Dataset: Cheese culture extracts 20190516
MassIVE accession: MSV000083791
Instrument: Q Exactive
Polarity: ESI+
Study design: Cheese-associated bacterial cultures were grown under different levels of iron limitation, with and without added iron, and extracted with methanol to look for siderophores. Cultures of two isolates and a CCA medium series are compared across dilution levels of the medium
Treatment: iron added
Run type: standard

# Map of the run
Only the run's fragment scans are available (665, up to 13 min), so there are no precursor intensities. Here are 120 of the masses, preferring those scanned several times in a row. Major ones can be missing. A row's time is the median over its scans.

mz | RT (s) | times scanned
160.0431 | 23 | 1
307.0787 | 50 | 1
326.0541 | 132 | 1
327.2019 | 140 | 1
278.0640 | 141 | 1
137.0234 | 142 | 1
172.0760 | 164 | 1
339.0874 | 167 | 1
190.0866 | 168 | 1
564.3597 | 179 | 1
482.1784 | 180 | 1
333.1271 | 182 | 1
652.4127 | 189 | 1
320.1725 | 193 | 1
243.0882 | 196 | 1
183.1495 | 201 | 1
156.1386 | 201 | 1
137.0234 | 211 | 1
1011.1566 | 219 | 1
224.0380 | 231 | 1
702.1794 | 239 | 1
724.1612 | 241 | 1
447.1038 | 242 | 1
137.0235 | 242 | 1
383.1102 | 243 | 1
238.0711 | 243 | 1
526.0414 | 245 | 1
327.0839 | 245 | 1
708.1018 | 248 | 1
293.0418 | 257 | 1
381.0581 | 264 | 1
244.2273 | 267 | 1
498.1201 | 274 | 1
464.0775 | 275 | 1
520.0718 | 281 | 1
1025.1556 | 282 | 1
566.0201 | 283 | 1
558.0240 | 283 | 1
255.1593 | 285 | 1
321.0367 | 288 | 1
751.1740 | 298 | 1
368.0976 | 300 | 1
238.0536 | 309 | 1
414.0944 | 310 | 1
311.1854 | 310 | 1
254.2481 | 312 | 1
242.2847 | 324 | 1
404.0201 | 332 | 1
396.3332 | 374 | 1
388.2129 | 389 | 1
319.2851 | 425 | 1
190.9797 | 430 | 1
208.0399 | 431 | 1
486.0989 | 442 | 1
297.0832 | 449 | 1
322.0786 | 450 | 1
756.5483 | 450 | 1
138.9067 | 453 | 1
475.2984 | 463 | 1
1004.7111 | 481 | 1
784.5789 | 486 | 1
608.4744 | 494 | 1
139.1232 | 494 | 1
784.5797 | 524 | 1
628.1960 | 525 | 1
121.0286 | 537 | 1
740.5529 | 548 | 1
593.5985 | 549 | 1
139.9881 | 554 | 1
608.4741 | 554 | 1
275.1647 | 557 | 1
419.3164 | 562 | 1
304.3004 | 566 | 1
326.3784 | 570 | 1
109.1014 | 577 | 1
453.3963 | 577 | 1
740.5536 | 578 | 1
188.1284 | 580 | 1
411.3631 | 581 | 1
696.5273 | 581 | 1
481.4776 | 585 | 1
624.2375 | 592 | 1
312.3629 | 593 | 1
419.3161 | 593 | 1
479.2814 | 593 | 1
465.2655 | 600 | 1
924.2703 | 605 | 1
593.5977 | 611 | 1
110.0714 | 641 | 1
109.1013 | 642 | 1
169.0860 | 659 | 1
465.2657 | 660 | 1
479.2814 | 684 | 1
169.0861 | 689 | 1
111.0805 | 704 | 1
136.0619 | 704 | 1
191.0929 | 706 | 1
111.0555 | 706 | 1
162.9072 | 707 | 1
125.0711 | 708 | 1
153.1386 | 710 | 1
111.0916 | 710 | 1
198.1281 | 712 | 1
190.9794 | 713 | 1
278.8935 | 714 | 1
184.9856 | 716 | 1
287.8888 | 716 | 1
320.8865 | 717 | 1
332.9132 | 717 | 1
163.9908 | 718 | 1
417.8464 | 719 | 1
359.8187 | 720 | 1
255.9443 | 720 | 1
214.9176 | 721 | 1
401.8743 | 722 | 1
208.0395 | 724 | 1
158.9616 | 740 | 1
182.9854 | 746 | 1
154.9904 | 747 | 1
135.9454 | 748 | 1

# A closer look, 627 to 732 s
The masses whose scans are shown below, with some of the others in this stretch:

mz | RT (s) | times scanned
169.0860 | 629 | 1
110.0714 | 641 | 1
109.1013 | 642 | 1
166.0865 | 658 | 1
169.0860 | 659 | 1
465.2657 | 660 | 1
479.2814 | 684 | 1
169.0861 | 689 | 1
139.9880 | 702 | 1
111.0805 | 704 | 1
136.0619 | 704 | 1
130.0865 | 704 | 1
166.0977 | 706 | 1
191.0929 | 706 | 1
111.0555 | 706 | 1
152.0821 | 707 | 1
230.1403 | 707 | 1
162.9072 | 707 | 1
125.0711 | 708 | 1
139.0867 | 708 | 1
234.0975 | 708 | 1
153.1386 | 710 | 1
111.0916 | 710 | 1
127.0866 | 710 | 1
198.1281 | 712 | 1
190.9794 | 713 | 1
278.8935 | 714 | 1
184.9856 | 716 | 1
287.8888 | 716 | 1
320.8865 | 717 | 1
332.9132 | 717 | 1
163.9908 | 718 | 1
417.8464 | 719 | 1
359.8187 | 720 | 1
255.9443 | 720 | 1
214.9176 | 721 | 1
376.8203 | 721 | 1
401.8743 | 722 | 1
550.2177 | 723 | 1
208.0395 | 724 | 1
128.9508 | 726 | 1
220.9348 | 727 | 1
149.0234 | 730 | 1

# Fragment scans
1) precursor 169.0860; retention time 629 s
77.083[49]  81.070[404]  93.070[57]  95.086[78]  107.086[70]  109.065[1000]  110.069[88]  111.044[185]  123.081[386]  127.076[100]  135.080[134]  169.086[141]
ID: Ion C9H13O3+, likely [M+H]+ of C9H12O3; structure open.
Structure candidates for C9H12O3 [M+H]+, most likely first: 0.12 3-methyl-2-(3-oxobutyl)-2H-furan-5-one, CC(=O)CCC1OC(=O)C=C1C | 0.05 3,5-dimethyl-5-(2-oxopropyl)furan-2-one, CC(=O)CC1(C)C=C(C)C(=O)O1 | 0.04 CC(=O)CCC1=C(C)COC1=O (in silico) | 0.79 not listed
Peak formulas, by exact mass: m/z 81.070 C6H9+ (C3H4O3 lost) | m/z 93.070 C7H9+ (C2H4O3 lost) | m/z 95.086 C7H11+ (C2H2O3 lost) | m/z 107.086 C8H11+ (CH2O3 lost) | m/z 109.065 C7H9O+ (C2H4O2 lost) | m/z 111.044 C6H7O2+ (C3H6O lost) | m/z 123.081 C8H11O+ (CH2O2 lost) | m/z 127.076 C7H11O2+ (C2H2O lost) | m/z 169.086 precursor

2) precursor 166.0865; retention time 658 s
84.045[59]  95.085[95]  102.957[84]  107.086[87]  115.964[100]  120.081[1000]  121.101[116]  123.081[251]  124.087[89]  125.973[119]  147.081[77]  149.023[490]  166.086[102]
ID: Ion C9H12NO2+, likely [M+H]+ of C9H11NO2; structure open.
Structure candidates for C9H11NO2 [M+H]+, most likely first: 0.16 Phenylalanine, NC(Cc1ccccc1)C(=O)O | 0.84 not listed
Peak formulas, by exact mass: m/z 84.045 C4H6NO+ (C5H6O lost) | m/z 95.085 C7H11+ (C2HNO2 lost) | m/z 107.086 C8H11+ (CHNO2 lost) | m/z 120.081 C8H10N+ (CH2O2 lost) | m/z 123.081 C8H11O+ (HNCO lost) | m/z 166.086 precursor

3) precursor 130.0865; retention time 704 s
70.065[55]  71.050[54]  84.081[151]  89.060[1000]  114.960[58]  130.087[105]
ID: The ion is C6H12NO2+.
Peak formulas, by exact mass: m/z 70.065 C4H8N+ (C2H4O2 lost) | m/z 71.050 C4H7O+ (C2H5NO lost) | m/z 84.081 C5H10N+ (CH2O2 lost) | m/z 89.060 C4H9O2+ (C2H3N lost) | m/z 130.087 precursor

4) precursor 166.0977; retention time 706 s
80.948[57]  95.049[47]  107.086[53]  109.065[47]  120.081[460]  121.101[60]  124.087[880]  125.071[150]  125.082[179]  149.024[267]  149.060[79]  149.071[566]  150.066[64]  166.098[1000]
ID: The ion is C8H12N3O+.
Peak formulas, by exact mass: m/z 95.049 C6H7O+ (C2H5N3 lost) | m/z 109.065 C7H9O+ (CH3N3 lost) | m/z 124.087 C6H10N3+ (C2H2O lost) | m/z 125.071 C6H9N2O+ (C2H3N lost) | m/z 149.071 C8H9N2O+ (NH3 lost) | m/z 150.066 C7H8N3O+ (CH4 lost) | m/z 166.098 precursor

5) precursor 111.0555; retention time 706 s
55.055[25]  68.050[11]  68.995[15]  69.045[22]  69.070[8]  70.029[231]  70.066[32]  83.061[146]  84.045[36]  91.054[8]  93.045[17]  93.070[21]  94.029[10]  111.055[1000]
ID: The ion is C5H7N2O+.
Peak formulas, by exact mass: m/z 55.055 C4H7+ (CN2O lost) | m/z 68.050 C4H6N+ (HNCO lost) | m/z 69.045 C3H5N2+ (C2H2O lost) | m/z 70.029 C3H4NO+ (C2H3N lost) | m/z 83.061 C4H7N2+ (CO lost) | m/z 84.045 C4H6NO+ (HCN lost) | m/z 93.045 C5H5N2+ (H2O lost) | m/z 94.029 C5H4NO+ (NH3 lost) | m/z 111.055 precursor

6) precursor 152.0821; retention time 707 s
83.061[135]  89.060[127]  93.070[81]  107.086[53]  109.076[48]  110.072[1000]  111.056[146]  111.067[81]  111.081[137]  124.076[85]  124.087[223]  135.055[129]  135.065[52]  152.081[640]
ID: The ion is C7H10N3O+.
Peak formulas, by exact mass: m/z 83.061 C4H7N2+ (C3H3NO lost) | m/z 109.076 C6H9N2+ (HNCO lost) | m/z 110.072 C5H8N3+ (C2H2O lost) | m/z 111.056 C5H7N2O+ (C2H3N lost) | m/z 124.087 C6H10N3+ (CO lost) | m/z 135.055 C7H7N2O+ (NH3 lost) | m/z 152.081 precursor

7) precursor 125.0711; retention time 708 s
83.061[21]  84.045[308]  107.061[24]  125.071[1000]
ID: The ion is C6H9N2O+.
Peak formulas, by exact mass: m/z 83.061 C4H7N2+ (C2H2O lost) | m/z 84.045 C4H6NO+ (C2H3N lost) | m/z 107.061 C6H7N2+ (H2O lost) | m/z 125.071 precursor

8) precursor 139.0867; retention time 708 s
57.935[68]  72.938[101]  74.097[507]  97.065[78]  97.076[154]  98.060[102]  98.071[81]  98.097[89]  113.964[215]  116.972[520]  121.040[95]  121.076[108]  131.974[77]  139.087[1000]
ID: Best ion formula, uncertain: C7H11N2O+.

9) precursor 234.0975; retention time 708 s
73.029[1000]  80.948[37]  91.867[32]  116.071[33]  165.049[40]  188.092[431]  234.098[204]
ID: The ion is C9H16NO6+. Class: Carboxylic acids and derivatives.
Structure candidates for C9H15NO6 [M+H]+, most likely first: 0.42 2-[bis(2-formyloxyethyl)amino]ethyl formate, O=COCCN(CCOC=O)CCOC=O | 0.05 3-[bis(2-formyloxyethyl)amino]propanoic acid, O=COCCN(CCOC=O)CCC(=O)O | 0.04 3-[bis(2-carboxyethyl)amino]propanoic acid, O=C(O)CCN(CCC(=O)O)CCC(=O)O | 0.49 not listed
Peak formulas, by exact mass: m/z 73.029 C3H5O2+ | m/z 188.092 C8H14NO4+ (CH2O2 lost) | m/z 234.098 precursor

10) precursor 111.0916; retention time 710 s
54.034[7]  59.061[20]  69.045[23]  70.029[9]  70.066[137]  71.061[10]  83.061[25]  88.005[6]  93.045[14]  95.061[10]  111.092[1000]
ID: The ion is C6H11N2+.
Peak formulas, by exact mass: m/z 54.034 C3H4N+ (C3H7N lost) | m/z 59.061 C2H7N2+ (C4H4 lost) | m/z 69.045 C3H5N2+ (C3H6 lost) | m/z 70.066 C4H8N+ (C2H3N lost) | m/z 71.061 C3H7N2+ (C3H4 lost) | m/z 83.061 C4H7N2+ (C2H4 lost) | m/z 95.061 C5H7N2+ (CH4 lost) | m/z 111.092 precursor

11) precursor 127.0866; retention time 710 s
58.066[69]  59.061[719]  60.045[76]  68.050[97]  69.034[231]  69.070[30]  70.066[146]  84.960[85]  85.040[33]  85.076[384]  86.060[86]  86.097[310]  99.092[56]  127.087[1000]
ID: Ion C6H11N2O+, likely [M+H]+ of C6H10N2O; structure open.
Structure candidates for C6H10N2O [M+H]+, most likely first: 0.45 2,4-dimethyl-4,5-dihydro-1H-pyrimidin-6-one, CC1=NC(C)CC(=O)N1 | 0.06 2-methyl-1,4,5,6-tetrahydro-1,3-diazepin-7-one, CC1=NCCCC(=O)N1 | 0.49 not listed
Peak formulas, by exact mass: m/z 58.066 C3H8N+ (C3H3NO lost) | m/z 59.061 C2H7N2+ (C4H4O lost) | m/z 60.045 C2H6NO+ (C4H5N lost) | m/z 68.050 C4H6N+ (C2H5NO lost) | m/z 69.034 C4H5O+ (C2H6N2 lost) | m/z 69.070 C5H9+ (CH2N2O lost) | m/z 70.066 C4H8N+ (C2H3NO lost) | m/z 85.040 C3H5N2O+ (C3H6 lost) | m/z 85.076 C4H9N2+ (C2H2O lost) | m/z 86.060 C4H8NO+ (C2H3N lost) | m/z 99.092 C5H11N2+ (CO lost) | m/z 127.087 precursor

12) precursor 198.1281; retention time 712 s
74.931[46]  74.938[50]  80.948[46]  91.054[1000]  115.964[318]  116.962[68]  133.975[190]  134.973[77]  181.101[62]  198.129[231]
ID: The ion is C14H16N+. Class: Benzene and substituted derivatives.
Peak formulas, by exact mass: m/z 91.054 C7H7+ | m/z 181.101 C14H13+ (NH3 lost) | m/z 198.129 precursor

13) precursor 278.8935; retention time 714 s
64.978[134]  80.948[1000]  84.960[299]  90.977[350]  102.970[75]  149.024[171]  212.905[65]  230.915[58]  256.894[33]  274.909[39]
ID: Reads as inorganic or metal-containing ion.

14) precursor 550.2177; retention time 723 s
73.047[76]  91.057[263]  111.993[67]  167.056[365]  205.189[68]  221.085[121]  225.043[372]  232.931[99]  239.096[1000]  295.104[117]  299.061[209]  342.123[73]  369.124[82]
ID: Reads as siloxane background ion.

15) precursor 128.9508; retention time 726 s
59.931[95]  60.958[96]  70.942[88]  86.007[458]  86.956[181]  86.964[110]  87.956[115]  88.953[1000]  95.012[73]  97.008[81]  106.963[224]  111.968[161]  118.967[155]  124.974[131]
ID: Best ion formula, uncertain: C2H3Cl2O2+. Some main peaks are unassigned, so the spectrum may be mixed.

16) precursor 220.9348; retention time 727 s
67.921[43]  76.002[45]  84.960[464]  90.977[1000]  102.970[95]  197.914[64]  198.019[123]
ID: Reads as inorganic or metal-containing ion.

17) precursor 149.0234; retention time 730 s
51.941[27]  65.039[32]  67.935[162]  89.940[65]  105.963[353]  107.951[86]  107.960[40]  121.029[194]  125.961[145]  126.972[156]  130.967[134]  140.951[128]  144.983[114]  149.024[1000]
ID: Best ion formula, uncertain: C8H5O3+.

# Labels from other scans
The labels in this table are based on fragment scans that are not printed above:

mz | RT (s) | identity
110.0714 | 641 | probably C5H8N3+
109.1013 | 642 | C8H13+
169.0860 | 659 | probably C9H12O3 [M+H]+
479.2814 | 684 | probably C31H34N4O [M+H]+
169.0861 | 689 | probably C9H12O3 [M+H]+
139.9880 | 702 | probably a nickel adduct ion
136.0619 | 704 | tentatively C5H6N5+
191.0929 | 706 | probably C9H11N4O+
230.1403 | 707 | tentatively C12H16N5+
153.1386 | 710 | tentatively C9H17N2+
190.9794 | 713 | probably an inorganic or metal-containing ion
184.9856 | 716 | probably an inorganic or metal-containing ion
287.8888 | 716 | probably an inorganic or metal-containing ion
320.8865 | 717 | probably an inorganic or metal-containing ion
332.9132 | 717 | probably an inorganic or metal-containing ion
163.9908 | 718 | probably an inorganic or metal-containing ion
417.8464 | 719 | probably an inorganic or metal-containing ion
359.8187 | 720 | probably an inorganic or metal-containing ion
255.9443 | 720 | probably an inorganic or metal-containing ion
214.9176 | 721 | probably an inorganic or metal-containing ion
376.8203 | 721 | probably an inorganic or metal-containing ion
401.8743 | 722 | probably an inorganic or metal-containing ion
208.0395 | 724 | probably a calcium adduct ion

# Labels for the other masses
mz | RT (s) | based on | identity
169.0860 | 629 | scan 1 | probably C9H12O3 [M+H]+
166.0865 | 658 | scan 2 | probably C9H11NO2 [M+H]+
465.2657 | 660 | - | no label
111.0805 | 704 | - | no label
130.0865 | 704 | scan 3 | C6H12NO2+
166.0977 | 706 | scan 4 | C8H12N3O+
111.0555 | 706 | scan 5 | C5H7N2O+
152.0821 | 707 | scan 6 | C7H10N3O+
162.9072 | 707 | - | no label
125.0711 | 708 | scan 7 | C6H9N2O+
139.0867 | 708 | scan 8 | tentatively C7H11N2O+
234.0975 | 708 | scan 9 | C9H16NO6+
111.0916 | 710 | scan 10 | C6H11N2+
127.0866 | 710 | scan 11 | probably C6H10N2O [M+H]+
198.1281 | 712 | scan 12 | C14H16N+
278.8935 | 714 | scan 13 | probably an inorganic or metal-containing ion
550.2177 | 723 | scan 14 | probably a siloxane background ion
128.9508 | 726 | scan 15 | tentatively C2H3Cl2O2+ (the spectrum may be mixed)
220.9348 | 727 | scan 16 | probably an inorganic or metal-containing ion
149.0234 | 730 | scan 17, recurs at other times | tentatively C8H5O3+ (perhaps background, or a peak's tail)